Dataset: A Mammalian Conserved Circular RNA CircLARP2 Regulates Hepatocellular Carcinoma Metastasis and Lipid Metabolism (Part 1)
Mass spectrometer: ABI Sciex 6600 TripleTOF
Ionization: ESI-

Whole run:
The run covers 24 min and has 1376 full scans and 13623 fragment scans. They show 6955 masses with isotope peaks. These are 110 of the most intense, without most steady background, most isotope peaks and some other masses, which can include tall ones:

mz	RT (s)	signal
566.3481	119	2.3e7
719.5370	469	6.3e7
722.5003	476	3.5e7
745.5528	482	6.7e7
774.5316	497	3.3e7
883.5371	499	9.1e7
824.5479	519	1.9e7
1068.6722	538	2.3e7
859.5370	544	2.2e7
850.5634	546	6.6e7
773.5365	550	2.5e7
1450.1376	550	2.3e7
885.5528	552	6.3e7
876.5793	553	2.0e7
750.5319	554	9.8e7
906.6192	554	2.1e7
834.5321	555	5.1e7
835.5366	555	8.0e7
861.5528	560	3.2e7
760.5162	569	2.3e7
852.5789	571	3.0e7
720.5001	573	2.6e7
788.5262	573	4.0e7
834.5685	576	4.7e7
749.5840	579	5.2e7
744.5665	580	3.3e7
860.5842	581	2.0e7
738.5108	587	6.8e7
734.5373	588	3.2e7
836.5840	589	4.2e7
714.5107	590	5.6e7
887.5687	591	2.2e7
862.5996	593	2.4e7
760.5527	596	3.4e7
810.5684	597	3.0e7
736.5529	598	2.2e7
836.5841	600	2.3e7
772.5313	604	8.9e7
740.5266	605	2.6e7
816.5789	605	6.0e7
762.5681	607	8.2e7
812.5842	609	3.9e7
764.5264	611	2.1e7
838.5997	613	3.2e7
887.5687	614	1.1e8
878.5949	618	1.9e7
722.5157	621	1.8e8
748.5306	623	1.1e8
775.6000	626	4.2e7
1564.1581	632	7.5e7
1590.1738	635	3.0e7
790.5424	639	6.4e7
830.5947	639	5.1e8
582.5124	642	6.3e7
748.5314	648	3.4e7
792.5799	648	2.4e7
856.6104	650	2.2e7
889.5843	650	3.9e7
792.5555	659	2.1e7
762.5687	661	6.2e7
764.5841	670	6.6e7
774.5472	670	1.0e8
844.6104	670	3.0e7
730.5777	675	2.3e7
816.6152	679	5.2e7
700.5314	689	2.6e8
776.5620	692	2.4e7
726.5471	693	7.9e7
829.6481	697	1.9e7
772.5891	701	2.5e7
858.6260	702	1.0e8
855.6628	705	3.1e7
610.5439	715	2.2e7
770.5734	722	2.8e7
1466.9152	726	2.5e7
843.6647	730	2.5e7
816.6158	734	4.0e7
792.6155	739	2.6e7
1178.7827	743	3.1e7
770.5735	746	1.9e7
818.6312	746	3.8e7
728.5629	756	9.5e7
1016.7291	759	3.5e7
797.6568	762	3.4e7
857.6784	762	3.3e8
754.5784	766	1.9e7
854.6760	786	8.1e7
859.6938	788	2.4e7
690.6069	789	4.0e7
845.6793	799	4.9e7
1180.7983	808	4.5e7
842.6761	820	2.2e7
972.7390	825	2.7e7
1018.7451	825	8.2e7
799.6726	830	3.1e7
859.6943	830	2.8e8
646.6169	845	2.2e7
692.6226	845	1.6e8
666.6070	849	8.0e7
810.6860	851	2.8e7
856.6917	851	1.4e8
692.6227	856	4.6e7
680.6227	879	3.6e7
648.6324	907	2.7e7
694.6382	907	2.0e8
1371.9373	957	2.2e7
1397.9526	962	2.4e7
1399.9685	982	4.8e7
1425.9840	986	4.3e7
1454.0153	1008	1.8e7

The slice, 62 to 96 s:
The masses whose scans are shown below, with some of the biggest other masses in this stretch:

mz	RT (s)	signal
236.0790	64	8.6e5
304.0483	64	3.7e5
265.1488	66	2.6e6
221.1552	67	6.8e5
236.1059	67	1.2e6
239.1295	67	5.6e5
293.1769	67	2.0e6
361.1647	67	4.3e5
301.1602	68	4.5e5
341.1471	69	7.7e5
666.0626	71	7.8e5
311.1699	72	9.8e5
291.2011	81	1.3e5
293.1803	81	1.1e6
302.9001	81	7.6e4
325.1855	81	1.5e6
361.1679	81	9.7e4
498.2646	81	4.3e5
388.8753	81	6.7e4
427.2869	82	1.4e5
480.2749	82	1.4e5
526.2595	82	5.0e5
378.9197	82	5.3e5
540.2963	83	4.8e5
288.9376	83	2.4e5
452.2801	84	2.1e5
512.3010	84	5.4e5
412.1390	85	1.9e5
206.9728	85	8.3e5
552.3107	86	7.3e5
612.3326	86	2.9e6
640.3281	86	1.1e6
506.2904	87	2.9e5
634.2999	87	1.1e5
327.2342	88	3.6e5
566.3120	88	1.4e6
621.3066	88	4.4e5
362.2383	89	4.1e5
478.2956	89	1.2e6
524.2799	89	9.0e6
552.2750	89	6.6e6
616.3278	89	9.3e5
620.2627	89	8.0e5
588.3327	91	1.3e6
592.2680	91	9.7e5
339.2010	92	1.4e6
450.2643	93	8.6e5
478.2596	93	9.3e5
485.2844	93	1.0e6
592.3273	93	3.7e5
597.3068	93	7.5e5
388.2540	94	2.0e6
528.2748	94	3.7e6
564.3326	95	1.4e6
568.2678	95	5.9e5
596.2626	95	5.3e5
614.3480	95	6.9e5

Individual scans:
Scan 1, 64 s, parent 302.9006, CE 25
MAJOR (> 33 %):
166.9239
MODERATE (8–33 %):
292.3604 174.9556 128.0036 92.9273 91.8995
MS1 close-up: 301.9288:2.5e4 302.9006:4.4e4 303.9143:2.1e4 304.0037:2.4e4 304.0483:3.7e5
Likely inorganic or metal-containing ion. Confidence 0.80.

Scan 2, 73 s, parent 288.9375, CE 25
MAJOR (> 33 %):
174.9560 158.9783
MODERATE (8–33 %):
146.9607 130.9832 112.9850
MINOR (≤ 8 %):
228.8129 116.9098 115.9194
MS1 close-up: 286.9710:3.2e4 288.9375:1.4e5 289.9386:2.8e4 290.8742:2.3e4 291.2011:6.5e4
Likely inorganic or metal-containing ion. Confidence 0.80.

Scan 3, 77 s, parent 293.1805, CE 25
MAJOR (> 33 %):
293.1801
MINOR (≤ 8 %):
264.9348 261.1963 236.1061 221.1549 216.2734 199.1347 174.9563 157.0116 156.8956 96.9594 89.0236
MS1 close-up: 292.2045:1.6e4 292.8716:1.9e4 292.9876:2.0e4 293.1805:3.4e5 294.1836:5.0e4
Ion C14H29O4S-, likely [M-H]- of C14H30O4S; structure open.

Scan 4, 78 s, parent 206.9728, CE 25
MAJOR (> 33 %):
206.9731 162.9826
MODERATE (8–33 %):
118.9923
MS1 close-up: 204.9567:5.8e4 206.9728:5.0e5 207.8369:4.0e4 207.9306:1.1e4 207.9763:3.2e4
Tentative composition C4F5O4-. Confidence 0.50.
Assigned peaks:
- 206.9731: C4F5O4- (precursor)
- 162.9826: C3F5O2-
- 118.9923: C2F5-
Possible structures for C4HF5O4 [M-H]- (probability):
- 2,2,3,3-tetrafluoro-4-fluorooxy-4-oxobutanoic acid, O=C(O)C(F)(F)C(F)(F)C(=O)OF, p=0.06
- O=C(O)OC(=O)C(F)(F)C(F)(F)F (in silico), p=0.05
- something else, p=0.89

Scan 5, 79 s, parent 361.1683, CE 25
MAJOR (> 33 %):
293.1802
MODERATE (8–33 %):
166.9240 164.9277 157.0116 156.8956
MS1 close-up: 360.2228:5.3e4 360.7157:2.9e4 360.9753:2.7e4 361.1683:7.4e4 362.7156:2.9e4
Comes out with scan 3, and the two masses fit one molecule, C14H30O4S, as [M-H]- there and [M-H+HCOONa]- here. The ion is then C15H30NaO6S-.
Assigned peaks:
- 293.1802: C14H29O4S-

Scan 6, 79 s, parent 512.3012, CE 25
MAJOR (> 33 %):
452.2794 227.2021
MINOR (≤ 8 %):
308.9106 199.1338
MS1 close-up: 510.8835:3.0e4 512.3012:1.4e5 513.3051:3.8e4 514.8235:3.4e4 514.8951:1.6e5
Likely the lipid LPC 14:0 (C22H46NO7P, [M+HCOO]-). Confidence 0.89.
Assigned peaks:
- 452.2794: C21H43NO7P-
- 227.2021: C14H27O2-
- 199.1338: C11H19O3-

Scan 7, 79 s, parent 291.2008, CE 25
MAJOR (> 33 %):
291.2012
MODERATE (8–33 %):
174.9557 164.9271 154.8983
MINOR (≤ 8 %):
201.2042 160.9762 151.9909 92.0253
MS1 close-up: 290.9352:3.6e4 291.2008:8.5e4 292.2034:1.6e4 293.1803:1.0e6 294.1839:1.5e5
Likely inorganic or metal-containing ion. Confidence 0.80.

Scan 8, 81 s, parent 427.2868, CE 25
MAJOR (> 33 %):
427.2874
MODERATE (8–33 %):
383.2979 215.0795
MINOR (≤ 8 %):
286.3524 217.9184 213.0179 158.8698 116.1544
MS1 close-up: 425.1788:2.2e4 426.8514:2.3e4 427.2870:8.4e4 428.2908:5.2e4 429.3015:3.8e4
Tentative composition C27H39O4-.

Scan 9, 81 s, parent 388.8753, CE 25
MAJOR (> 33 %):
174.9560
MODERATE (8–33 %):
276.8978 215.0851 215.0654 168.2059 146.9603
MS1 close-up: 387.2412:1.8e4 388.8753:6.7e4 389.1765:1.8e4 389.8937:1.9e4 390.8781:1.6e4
Likely inorganic or metal-containing ion. Confidence 0.80.

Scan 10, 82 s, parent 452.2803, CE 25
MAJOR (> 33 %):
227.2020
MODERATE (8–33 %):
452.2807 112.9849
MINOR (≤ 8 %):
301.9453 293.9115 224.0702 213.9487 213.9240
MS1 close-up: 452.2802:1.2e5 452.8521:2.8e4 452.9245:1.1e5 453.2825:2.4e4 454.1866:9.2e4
Elutes with scan 6, which has this ion among its fragments, so it may be a piece broken off in the ion source. Without that clue: Ion C21H43NO7P-, likely [M-H]- of C21H44NO7P; structure open. Confidence 0.96. Likely class: Glycerophospholipids.
Assigned peaks:
- 452.2807: C21H43NO7P- (precursor)
- 227.2020: C14H27O2-
- 224.0702: C7H15NO5P-

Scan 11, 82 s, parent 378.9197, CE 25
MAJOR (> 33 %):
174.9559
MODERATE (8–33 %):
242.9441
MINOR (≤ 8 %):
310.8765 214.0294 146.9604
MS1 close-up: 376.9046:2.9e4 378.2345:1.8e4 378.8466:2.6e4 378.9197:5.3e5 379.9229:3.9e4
Likely inorganic or metal-containing ion. Confidence 0.80.

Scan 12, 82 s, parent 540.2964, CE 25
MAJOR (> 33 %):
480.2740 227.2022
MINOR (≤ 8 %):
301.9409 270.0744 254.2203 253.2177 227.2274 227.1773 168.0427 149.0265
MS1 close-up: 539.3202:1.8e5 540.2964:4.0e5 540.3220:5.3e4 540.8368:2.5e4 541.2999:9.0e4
Tentatively the lipid PE 18:0 (C23H46NO8P, [M+HCOO]-). Confidence 0.63.
Assigned peaks:
- 480.2740: C22H43NO8P-
- 253.2177: C16H29O2-
- 227.2022: C14H27O2-
- 168.0427: C4H11NO4P-

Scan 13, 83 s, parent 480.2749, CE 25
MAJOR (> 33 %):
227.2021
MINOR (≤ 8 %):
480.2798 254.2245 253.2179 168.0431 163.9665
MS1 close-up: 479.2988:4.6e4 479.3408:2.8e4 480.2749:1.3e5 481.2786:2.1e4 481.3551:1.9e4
Elutes with scan 12, whose fragments include this mass, so it may be a piece broken off in the ion source. From this scan alone: Tentatively the lipid PE 17:0 (C22H44NO8P, [M-H]-). Confidence 0.54.
Assigned peaks:
- 480.2798: C22H43NO8P- (precursor)
- 253.2179: C16H29O2-
- 227.2021: C14H27O2-
- 168.0431: C4H11NO4P-

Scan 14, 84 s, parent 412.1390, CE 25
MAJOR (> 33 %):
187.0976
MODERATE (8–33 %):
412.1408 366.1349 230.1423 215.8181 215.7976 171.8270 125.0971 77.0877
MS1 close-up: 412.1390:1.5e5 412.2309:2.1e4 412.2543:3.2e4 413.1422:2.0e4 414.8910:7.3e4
No confident match or formula.

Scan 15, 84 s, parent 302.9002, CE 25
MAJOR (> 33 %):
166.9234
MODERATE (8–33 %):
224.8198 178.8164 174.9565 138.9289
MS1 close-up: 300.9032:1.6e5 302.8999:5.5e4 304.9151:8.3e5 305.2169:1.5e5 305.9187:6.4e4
Probably not a sample metabolite as such: copper adduct ion, CuC4H4N2O8S-. Confidence 0.57.

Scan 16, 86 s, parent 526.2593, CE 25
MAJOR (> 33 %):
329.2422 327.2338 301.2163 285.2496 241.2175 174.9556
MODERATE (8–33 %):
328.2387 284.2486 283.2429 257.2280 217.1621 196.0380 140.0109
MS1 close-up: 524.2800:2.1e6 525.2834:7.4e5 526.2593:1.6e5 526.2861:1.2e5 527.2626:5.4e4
Tentative composition C26H41NO8P-. This scan alone may not settle the call.

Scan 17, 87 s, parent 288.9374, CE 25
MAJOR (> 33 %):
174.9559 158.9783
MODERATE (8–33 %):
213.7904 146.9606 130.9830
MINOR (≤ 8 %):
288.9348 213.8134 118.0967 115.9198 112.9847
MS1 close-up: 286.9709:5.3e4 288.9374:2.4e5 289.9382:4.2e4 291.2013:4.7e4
Likely inorganic or metal-containing ion. Confidence 0.80.

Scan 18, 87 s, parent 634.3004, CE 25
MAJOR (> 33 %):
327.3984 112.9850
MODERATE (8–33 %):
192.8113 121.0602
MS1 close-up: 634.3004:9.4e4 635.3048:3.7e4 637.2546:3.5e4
Tentative composition C27H50NNaO12P-. Another ion of the same compound would help confirm this. Confidence 0.52.
Assigned peaks:
- 112.9850: C2H2NaO4-

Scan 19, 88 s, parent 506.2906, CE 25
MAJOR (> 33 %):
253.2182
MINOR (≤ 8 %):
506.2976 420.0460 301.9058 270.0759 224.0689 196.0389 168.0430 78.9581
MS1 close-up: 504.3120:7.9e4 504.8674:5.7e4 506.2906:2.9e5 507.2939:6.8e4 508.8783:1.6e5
Tentative composition C24H45NO8P-. Confidence 0.83.
Assigned peaks:
- 253.2182: C16H29O2-
- 196.0389: C5H11NO5P-
- 168.0430: C4H11NO4P-

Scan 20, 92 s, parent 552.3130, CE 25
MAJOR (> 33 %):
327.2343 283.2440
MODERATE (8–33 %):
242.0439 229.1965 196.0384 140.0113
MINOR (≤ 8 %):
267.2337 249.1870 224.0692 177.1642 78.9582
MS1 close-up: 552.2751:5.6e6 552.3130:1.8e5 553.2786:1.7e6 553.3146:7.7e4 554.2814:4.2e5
Tentatively the lipid LPE 24:6 (C29H48NO7P, [M-H]-). Confidence 0.64. The spectrum may be mixed.
Assigned peaks:
- 327.2343: C22H31O2-
- 283.2440: C21H31-
- 267.2337: C17H31O2-
- 242.0439: C6H13NO7P-
- 229.1965: C17H25-
- 196.0384: C5H11NO5P-
- 140.0113: C2H7NO4P-

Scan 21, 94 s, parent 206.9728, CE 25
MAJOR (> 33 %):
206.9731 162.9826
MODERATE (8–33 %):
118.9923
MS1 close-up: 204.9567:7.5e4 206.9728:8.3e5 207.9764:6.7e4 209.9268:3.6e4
Likely inorganic or metal-containing ion. This scan alone may not settle the call. Confidence 0.78.

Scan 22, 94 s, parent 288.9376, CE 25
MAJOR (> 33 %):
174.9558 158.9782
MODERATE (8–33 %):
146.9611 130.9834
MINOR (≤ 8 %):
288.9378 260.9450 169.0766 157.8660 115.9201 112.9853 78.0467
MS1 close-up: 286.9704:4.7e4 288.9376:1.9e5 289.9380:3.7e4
Likely inorganic or metal-containing ion. Confidence 0.80.

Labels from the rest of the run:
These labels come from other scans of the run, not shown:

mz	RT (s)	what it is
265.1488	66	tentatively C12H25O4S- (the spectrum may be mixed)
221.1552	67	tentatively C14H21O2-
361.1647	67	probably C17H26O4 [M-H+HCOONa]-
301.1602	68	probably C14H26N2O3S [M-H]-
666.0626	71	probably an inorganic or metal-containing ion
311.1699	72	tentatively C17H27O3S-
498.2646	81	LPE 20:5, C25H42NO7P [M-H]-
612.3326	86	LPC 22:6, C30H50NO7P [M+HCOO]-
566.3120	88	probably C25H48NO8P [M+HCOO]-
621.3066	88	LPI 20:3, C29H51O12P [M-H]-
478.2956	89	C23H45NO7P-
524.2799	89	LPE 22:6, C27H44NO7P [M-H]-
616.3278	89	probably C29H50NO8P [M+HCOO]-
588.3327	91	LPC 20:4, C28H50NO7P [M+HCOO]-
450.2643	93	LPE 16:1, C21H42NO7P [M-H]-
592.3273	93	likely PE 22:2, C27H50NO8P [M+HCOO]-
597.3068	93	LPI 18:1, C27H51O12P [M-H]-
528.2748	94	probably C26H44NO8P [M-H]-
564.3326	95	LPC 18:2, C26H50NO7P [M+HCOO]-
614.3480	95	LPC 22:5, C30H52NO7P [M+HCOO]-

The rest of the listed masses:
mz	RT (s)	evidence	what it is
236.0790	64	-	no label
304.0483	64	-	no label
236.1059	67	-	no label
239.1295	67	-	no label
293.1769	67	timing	probably [M-H]- of the molecule that gives 361.1647 (C17H26O4)
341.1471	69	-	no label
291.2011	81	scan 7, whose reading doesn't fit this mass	no label
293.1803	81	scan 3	probably C14H30O4S [M-H]-
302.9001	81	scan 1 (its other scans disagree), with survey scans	probably an isotope peak of 300.9031
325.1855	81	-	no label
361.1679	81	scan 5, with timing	probably [M-H+HCOONa]- of the molecule that gives 293.1803 (C14H30O4S)
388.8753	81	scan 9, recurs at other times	probably an inorganic or metal-containing ion (perhaps background, or a peak's tail)
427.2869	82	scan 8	tentatively C27H39O4-
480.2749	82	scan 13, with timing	tentatively PE 17:0, C22H44NO8P [M-H]-, though it may just be an in-source fragment of the molecule that gives 540.2963 (tentatively PE 18:0)
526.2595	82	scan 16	tentatively C26H41NO8P-
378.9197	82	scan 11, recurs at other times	probably an inorganic or metal-containing ion (perhaps background, or a peak's tail)
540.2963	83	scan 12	tentatively PE 18:0, C23H46NO8P [M+HCOO]-
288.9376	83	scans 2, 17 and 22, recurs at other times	probably an inorganic or metal-containing ion (perhaps background, or a peak's tail)
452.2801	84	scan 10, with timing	C21H43NO7P-, probably an in-source fragment of the molecule that gives 512.3010 (likely LPC 14:0)
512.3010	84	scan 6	likely LPC 14:0, C22H46NO7P [M+HCOO]-
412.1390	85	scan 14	no label
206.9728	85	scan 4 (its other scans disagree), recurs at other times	tentatively C4F5O4- (perhaps background, or a peak's tail)
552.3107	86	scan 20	tentatively LPE 24:6, C29H48NO7P [M-H]- (the spectrum may be mixed)
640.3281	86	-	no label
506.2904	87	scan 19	tentatively C24H45NO8P-
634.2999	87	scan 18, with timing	probably [M+HCOO+HCOONa]- of the molecule that gives 566.3120 (C25H48NO8P)
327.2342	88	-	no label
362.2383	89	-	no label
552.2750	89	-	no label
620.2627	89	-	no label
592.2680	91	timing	probably [M-H+HCOONa]- of the molecule that gives 524.2799 (LPE 22:6)
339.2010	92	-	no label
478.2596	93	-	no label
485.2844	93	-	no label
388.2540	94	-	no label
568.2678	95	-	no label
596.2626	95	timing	probably [M-H+HCOONa]- of the molecule that gives 528.2748 (C26H44NO8P)

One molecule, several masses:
- At 67 s, 2 masses probably come from one molecule, C17H26O4: 361.1647 [M-H+HCOONa]- and 293.1769 [M-H]-.
- At 81 s, 2 masses probably come from one molecule, C14H30O4S: 293.1803 [M-H]- and 361.1679 [M-H+HCOONa]-.
- At 84 s, 2 masses probably come from one molecule, likely LPC 14:0 (C22H46NO7P): 512.3010 [M+HCOO]- and 452.2801 fragment.
- At 88 s, 2 masses probably come from one molecule, C25H48NO8P: 566.3120 [M+HCOO]- and 634.2999 [M+HCOO+HCOONa]-.
- At 89 s, 2 masses probably come from one molecule, LPE 22:6 (C27H44NO7P): 524.2799 [M-H]- and 592.2680 [M-H+HCOONa]-.
- At 94 s, 2 masses probably come from one molecule, C26H44NO8P: 528.2748 [M-H]- and 596.2626 [M-H+HCOONa]-.